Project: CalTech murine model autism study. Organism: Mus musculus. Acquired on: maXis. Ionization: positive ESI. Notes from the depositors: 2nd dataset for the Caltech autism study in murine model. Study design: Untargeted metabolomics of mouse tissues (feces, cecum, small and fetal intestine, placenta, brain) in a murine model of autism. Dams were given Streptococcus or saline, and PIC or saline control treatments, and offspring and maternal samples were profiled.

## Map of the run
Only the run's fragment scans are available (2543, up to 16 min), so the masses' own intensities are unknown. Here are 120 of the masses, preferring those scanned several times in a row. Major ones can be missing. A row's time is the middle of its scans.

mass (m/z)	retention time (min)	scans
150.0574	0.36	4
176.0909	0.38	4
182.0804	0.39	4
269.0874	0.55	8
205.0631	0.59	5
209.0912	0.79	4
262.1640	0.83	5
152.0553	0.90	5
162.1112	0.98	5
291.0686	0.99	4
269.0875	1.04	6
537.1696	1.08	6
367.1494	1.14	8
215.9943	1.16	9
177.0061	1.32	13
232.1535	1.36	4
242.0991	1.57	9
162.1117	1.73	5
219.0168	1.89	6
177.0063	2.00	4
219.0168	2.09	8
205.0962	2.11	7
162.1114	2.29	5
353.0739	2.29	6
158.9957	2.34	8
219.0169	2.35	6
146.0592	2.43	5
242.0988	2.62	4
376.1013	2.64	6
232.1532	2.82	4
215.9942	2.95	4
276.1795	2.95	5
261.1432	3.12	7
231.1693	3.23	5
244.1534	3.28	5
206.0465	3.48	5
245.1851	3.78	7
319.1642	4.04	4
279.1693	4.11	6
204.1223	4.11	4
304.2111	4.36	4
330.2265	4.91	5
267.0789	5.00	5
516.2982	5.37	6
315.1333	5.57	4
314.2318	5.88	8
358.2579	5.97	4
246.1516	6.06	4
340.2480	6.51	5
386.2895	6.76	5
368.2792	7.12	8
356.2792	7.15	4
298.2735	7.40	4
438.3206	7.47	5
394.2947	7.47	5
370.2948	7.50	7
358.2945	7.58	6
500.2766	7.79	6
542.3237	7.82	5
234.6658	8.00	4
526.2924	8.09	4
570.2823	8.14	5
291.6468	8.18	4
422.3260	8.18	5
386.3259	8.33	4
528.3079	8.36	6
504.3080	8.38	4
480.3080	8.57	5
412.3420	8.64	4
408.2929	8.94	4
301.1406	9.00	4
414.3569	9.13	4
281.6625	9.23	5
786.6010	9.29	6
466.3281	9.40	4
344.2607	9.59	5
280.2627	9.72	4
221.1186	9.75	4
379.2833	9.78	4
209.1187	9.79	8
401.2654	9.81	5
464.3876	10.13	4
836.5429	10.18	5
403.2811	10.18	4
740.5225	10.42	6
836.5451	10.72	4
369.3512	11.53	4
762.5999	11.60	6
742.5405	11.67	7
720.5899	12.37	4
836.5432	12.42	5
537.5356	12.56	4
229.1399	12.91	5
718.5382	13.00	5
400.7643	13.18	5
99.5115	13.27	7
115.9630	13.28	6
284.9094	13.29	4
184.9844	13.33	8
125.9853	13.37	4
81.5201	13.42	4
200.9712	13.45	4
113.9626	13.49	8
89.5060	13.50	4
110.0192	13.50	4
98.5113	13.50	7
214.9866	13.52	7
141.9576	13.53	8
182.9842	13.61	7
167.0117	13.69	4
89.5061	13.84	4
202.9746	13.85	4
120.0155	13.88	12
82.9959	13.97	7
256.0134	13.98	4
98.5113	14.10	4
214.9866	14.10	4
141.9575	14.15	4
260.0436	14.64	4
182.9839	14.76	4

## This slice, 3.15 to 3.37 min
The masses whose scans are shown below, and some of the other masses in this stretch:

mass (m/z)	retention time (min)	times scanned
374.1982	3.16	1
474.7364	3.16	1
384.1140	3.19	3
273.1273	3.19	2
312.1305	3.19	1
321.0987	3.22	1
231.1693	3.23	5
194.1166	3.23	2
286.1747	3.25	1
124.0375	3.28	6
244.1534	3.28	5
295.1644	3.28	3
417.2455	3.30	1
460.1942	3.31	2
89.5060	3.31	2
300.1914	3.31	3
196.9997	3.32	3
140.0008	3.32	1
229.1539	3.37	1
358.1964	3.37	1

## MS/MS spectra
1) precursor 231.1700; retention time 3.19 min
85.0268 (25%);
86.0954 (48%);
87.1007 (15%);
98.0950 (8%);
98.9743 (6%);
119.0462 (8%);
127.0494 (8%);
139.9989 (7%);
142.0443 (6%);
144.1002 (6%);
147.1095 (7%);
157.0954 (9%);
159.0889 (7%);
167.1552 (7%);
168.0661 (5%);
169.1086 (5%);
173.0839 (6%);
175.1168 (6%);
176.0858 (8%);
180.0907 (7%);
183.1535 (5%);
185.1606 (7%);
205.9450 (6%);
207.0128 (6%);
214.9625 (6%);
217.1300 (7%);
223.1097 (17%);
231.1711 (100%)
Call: By mass alone: 98.0950 C6H12N+, 86.0954 C5H12N+.

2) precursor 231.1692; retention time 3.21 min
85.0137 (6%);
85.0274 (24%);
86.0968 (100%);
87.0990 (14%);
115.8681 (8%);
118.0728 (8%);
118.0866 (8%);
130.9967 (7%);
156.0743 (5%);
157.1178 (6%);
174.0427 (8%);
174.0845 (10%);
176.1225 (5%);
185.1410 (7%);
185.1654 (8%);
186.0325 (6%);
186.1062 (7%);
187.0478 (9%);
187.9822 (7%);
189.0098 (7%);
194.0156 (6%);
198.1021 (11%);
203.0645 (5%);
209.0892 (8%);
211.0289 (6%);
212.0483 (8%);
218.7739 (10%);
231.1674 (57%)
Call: By mass alone: 118.0866 C5H12NO2+, 86.0968 C5H12N+, 85.0274 C4H5O2+. Tentative formulas, best first: C11H23N2O3+, score 0.39. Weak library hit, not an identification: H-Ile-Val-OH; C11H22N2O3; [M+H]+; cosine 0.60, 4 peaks.

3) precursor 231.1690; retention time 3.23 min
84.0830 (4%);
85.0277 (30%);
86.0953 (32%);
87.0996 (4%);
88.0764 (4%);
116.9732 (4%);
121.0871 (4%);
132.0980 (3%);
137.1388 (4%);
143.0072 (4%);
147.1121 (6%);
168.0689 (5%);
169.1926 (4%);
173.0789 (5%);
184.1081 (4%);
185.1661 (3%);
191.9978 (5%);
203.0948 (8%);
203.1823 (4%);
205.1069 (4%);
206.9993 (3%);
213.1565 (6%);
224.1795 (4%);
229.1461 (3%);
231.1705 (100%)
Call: Likely formula C11H22N2O3 ([M+H]+, ion C11H23N2O3+). Class: Carboxylic acids and derivatives.
Peak assignments:
- 85.0277 = C4H5O2+
- 86.0953 = C5H12N+
- 121.0871 = C8H11N+•
- 147.1121 = C6H15N2O2+ (C5H8O lost)
- 231.1705 = C11H23N2O3+ precursor

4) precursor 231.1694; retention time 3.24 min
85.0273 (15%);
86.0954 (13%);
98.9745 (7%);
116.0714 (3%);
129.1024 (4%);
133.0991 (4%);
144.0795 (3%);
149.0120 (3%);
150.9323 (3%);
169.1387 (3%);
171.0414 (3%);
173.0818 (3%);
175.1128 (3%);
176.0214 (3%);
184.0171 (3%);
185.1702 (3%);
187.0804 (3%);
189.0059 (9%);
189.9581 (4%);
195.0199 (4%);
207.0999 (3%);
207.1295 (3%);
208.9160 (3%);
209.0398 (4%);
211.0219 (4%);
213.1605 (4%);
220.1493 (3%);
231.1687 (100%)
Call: Tentative composition C11H23N2O3+.

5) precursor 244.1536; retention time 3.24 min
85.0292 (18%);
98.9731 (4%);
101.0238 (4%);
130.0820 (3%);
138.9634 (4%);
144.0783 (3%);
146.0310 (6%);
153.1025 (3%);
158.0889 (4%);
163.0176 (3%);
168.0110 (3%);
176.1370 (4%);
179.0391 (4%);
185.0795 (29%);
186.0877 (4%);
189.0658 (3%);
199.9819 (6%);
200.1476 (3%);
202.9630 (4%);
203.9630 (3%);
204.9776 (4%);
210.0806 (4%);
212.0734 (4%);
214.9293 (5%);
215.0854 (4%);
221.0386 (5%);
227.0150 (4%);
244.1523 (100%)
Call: Tentative composition C12H22NO4+.

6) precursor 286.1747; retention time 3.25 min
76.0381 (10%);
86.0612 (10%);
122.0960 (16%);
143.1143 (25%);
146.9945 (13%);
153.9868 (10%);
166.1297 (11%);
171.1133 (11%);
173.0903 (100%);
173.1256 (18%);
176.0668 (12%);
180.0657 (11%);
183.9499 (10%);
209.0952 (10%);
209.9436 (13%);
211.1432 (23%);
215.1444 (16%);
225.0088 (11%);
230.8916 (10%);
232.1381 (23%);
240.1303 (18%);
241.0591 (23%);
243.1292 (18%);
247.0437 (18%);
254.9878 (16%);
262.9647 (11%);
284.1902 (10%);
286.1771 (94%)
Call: Precursor loses C2H5NO2 to 211.1432. By mass alone: 122.0960 C8H12N+, 76.0381 C2H6NO2+.

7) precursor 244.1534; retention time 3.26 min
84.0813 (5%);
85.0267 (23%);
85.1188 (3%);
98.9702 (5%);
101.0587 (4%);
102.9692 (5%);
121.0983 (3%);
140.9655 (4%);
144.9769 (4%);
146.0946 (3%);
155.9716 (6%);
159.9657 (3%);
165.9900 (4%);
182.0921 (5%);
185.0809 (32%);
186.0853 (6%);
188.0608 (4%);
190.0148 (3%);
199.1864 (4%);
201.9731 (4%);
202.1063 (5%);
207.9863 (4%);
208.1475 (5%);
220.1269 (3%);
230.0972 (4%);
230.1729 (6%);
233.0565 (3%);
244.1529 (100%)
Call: Tentative composition C12H22NO4+.

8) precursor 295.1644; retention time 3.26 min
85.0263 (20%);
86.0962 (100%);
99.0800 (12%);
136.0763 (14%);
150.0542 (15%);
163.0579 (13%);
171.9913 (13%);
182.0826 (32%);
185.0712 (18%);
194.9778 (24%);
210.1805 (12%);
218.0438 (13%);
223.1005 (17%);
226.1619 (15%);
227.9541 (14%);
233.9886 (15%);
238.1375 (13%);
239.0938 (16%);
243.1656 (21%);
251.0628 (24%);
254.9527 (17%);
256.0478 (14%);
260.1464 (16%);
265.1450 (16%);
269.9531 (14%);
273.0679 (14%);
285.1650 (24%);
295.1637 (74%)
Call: Tentative composition C15H23N2O4+. Much of the strong signal is not assigned to this ion.

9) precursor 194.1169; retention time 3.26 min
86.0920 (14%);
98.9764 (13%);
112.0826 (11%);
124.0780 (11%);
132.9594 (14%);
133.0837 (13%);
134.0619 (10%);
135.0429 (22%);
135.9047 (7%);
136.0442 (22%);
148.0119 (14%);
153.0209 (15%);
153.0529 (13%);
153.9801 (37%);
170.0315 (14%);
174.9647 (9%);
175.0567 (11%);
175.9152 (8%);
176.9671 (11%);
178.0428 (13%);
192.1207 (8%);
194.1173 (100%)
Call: Tentative composition C11H16NO2+. Much of the strong signal is not assigned to this ion.

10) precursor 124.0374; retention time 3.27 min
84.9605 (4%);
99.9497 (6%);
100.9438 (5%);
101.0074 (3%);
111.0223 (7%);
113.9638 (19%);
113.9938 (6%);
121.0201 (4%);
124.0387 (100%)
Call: Reads as inorganic or metal-containing ion. A better scan would help confirm this.

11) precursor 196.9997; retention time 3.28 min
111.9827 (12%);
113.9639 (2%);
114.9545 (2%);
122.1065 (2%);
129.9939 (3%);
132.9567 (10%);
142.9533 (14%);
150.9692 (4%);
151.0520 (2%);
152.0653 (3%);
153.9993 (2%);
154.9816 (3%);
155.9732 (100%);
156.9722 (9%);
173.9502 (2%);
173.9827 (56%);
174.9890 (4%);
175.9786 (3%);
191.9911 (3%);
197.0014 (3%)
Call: Reads as inorganic or metal-containing ion.

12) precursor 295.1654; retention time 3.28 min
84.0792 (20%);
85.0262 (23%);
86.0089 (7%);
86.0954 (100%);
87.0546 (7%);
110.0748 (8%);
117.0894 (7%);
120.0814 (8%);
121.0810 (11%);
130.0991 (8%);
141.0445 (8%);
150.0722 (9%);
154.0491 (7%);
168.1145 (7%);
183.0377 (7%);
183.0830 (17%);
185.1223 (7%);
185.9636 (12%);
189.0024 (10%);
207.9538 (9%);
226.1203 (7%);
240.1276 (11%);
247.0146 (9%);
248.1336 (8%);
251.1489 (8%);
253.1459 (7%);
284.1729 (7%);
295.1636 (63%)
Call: Tentatively H-Leu-Tyr-OH, CC(C)CC(N)C(=O)NC(Cc1ccc(O)cc1)C(=O)O or a related isomer (C15H22N2O4, [M+H]+). A better scan would help confirm this.
Peak assignments:
- 86.0954 = C5H12N+
- 87.0546 = C3H7N2O+
- 141.0445 = C9H5N2+
- 154.0491 = C7H8NO3+
- 295.1636 = C15H23N2O4+ precursor
Structure candidates for C15H22N2O4 [M+H]+, most likely first:
- H-Leu-Tyr-OH, CC(C)CC(N)C(=O)NC(Cc1ccc(O)cc1)C(=O)O (0.30)
- Ile-Tyr, CCC(C)C(N)C(=O)NC(Cc1ccc(O)cc1)C(=O)O (0.21)
- none of these (0.49)

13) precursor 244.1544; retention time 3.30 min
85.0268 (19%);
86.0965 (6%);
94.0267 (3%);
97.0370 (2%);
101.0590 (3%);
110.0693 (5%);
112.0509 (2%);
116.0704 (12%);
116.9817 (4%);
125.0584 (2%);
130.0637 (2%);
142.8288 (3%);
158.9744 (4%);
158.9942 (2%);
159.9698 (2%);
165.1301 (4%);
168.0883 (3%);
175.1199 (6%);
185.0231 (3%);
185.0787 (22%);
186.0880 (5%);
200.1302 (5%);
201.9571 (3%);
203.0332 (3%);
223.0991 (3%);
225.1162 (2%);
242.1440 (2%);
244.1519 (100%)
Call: Tentative composition C12H22NO4+.

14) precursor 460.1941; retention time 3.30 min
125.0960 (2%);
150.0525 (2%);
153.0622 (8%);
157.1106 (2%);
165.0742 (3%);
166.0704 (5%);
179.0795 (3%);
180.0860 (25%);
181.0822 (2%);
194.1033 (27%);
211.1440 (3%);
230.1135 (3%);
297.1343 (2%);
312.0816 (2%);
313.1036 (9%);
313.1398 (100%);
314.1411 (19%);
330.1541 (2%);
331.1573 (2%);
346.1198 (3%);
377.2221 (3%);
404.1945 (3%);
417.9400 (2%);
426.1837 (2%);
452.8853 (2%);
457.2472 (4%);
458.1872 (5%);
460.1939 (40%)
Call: Tentatively 5-methyltetrahydrofolic acid, CN1c2c(nc(N)[nH]c2=O)NCC1CNc1ccc(C(=O)NC(CCC(=O)O)C(=O)O)cc1 (C20H25N7O6, [M+H]+). Class: Pteridines and derivatives.
Peak assignments:
- 166.0704 = C5H12NO5+
- 194.1033 = C8H12N5O+
- 313.1398 = C15H17N6O2+
- 460.1939 = C20H26N7O6+ precursor
Structure candidates for C20H25N7O6 [M+H]+, most likely first:
- 5-methyltetrahydrofolic acid, CN1c2c(nc(N)[nH]c2=O)NCC1CNc1ccc(C(=O)NC(CCC(=O)O)C(=O)O)cc1 (0.58)
- none of these (0.42)

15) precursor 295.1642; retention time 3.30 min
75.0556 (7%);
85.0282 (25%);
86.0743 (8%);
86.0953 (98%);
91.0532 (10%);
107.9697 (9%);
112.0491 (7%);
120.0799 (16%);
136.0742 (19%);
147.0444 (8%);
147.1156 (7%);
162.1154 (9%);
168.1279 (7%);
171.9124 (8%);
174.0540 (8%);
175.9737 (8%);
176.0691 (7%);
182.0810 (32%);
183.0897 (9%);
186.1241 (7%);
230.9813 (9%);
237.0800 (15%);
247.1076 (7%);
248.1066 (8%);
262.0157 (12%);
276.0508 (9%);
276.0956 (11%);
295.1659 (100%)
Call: By mass alone: 147.1156 C11H15+, 120.0799 C8H10N+, 91.0532 C7H7+, 86.0953 C5H12N+, 85.0282 C4H5O2+, 75.0556 C2H7N2O+. Tentative formulas, best first: C15H23N2O4+, score 0.28. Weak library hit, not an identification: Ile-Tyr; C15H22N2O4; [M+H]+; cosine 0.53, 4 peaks.

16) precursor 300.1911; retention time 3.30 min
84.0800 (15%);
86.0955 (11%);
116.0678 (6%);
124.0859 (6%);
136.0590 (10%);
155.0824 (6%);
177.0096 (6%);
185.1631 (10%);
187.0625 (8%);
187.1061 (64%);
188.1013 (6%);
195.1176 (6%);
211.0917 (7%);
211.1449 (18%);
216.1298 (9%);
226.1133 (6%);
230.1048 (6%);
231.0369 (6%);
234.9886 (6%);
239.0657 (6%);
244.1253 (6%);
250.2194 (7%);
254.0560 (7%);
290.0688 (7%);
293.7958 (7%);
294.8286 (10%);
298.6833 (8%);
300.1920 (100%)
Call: Likely formula C14H25N3O4 ([M+H]+, ion C14H26N3O4+). A better scan would help confirm this.
Peak assignments:
- 84.0800 = C5H10N+
- 86.0955 = C5H12N+
- 124.0859 = C6H10N3+
- 136.0590 = C4H10NO4+
- 185.1631 = C10H21N2O+
- 187.1061 = C8H15N2O3+
- 188.1013 = C7H14N3O3+
- 300.1920 = C14H26N3O4+ precursor
Structure candidates for C14H25N3O4 [M+H]+, most likely first:
- Ile-Pro-Ala, CCC(C)C(N)C(=O)N1CCCC1C(=O)NC(C)C(=O)O (0.31)
- Leu-Pro-Ala, CC(C)CC(N)C(=O)N1CCCC1C(=O)NC(C)C(=O)O (0.17)
- none of these (0.52)

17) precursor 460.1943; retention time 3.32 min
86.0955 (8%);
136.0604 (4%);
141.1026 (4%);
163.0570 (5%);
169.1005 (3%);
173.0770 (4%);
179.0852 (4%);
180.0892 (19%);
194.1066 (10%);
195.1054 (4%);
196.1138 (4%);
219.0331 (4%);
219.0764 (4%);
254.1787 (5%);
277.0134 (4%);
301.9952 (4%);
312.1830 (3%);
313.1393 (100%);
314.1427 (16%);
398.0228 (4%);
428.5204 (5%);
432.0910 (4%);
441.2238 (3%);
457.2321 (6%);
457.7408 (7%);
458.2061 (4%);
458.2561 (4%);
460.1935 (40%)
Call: Tentatively 5-methyltetrahydrofolic acid, CN1c2c(nc(N)[nH]c2=O)NCC1CNc1ccc(C(=O)NC(CCC(=O)O)C(=O)O)cc1 (C20H25N7O6, [M+H]+). Class: Carboxylic acids and derivatives.
Peak assignments:
- 86.0955 = C5H12N+
- 180.0892 = C9H12N2O2+•
- 219.0764 = C11H11N2O3+
- 460.1935 = C20H26N7O6+ precursor
Structure candidates for C20H25N7O6 [M+H]+, most likely first:
- 5-methyltetrahydrofolic acid, CN1c2c(nc(N)[nH]c2=O)NCC1CNc1ccc(C(=O)NC(CCC(=O)O)C(=O)O)cc1 (0.56)
- Nc1nc2c(c(=O)[nH]1)NC(CCNc1ccc(C(=O)NC(CCC(=O)O)C(=O)O)cc1)CN2 (0.17)
- none of these (0.27)

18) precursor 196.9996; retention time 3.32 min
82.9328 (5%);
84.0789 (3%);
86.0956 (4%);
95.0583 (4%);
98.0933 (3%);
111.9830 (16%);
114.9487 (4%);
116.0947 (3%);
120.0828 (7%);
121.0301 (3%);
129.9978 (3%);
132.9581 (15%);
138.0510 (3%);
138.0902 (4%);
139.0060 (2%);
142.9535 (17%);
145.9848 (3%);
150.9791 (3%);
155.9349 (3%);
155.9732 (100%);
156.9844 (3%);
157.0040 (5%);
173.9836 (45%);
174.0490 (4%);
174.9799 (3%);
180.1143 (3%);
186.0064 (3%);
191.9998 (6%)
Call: Reads as inorganic or metal-containing ion.

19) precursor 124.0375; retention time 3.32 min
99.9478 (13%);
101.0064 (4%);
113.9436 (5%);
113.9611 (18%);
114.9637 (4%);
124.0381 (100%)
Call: Reads as inorganic or metal-containing ion. A better scan would help confirm this.

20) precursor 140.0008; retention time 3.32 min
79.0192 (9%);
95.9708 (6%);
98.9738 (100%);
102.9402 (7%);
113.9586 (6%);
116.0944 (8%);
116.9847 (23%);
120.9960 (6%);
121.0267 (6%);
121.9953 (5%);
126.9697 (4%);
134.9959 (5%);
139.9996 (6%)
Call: Reads as inorganic or metal-containing ion.

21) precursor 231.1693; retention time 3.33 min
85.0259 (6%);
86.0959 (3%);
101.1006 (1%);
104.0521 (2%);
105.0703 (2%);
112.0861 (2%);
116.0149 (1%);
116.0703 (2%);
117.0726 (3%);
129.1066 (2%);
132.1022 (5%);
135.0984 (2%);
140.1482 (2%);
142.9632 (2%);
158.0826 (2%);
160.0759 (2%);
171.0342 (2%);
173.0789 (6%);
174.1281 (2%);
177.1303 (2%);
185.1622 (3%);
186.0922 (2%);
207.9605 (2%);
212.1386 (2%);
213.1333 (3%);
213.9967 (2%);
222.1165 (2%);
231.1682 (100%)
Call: Tentative composition C11H23N2O3+. A better scan would help confirm this.

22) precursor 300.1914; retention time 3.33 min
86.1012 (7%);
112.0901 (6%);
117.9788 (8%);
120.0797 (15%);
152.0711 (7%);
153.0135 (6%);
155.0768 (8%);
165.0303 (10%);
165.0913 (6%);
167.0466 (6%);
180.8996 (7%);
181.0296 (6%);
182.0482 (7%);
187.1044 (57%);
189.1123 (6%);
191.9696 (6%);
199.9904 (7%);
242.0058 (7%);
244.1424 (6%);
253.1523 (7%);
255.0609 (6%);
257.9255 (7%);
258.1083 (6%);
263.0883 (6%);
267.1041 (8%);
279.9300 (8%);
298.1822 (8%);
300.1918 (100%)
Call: The ion is C14H26N3O4+. A better scan would help confirm this.

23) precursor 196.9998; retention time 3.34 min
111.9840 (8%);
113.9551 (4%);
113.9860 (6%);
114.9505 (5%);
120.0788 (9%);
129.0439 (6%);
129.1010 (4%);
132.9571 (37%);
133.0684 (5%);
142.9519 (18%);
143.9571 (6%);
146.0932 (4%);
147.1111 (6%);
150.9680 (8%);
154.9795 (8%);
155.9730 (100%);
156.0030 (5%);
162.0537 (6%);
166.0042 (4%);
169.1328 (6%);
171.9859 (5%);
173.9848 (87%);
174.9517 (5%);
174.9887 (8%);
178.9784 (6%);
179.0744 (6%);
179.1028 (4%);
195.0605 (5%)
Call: Reads as inorganic or metal-containing ion.

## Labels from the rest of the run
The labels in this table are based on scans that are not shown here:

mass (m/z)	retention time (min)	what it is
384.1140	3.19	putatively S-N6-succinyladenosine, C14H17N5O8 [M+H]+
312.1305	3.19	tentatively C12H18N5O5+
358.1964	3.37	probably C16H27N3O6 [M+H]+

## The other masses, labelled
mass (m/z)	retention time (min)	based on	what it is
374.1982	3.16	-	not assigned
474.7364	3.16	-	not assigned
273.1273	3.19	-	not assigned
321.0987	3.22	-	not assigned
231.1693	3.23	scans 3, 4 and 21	probably C11H22N2O3 [M+H]+
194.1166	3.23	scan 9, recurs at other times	tentatively C11H16NO2+ (the spectrum may be mixed) (perhaps background, or a peak's tail)
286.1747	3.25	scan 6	not assigned
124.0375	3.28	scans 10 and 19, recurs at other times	probably an inorganic or metal-containing ion (perhaps background, or a peak's tail)
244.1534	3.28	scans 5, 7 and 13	tentatively C12H22NO4+
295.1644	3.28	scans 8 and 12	tentatively H-Leu-Tyr-OH or an isomer, C15H22N2O4 [M+H]+
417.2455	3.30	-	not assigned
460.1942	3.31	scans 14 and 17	tentatively 5-methyltetrahydrofolic acid, C20H25N7O6 [M+H]+
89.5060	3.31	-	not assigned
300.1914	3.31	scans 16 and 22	probably C14H25N3O4 [M+H]+
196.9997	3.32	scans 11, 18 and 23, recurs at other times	probably an inorganic or metal-containing ion (perhaps background, or a peak's tail)
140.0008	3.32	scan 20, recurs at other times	probably an inorganic or metal-containing ion (perhaps background, or a peak's tail)
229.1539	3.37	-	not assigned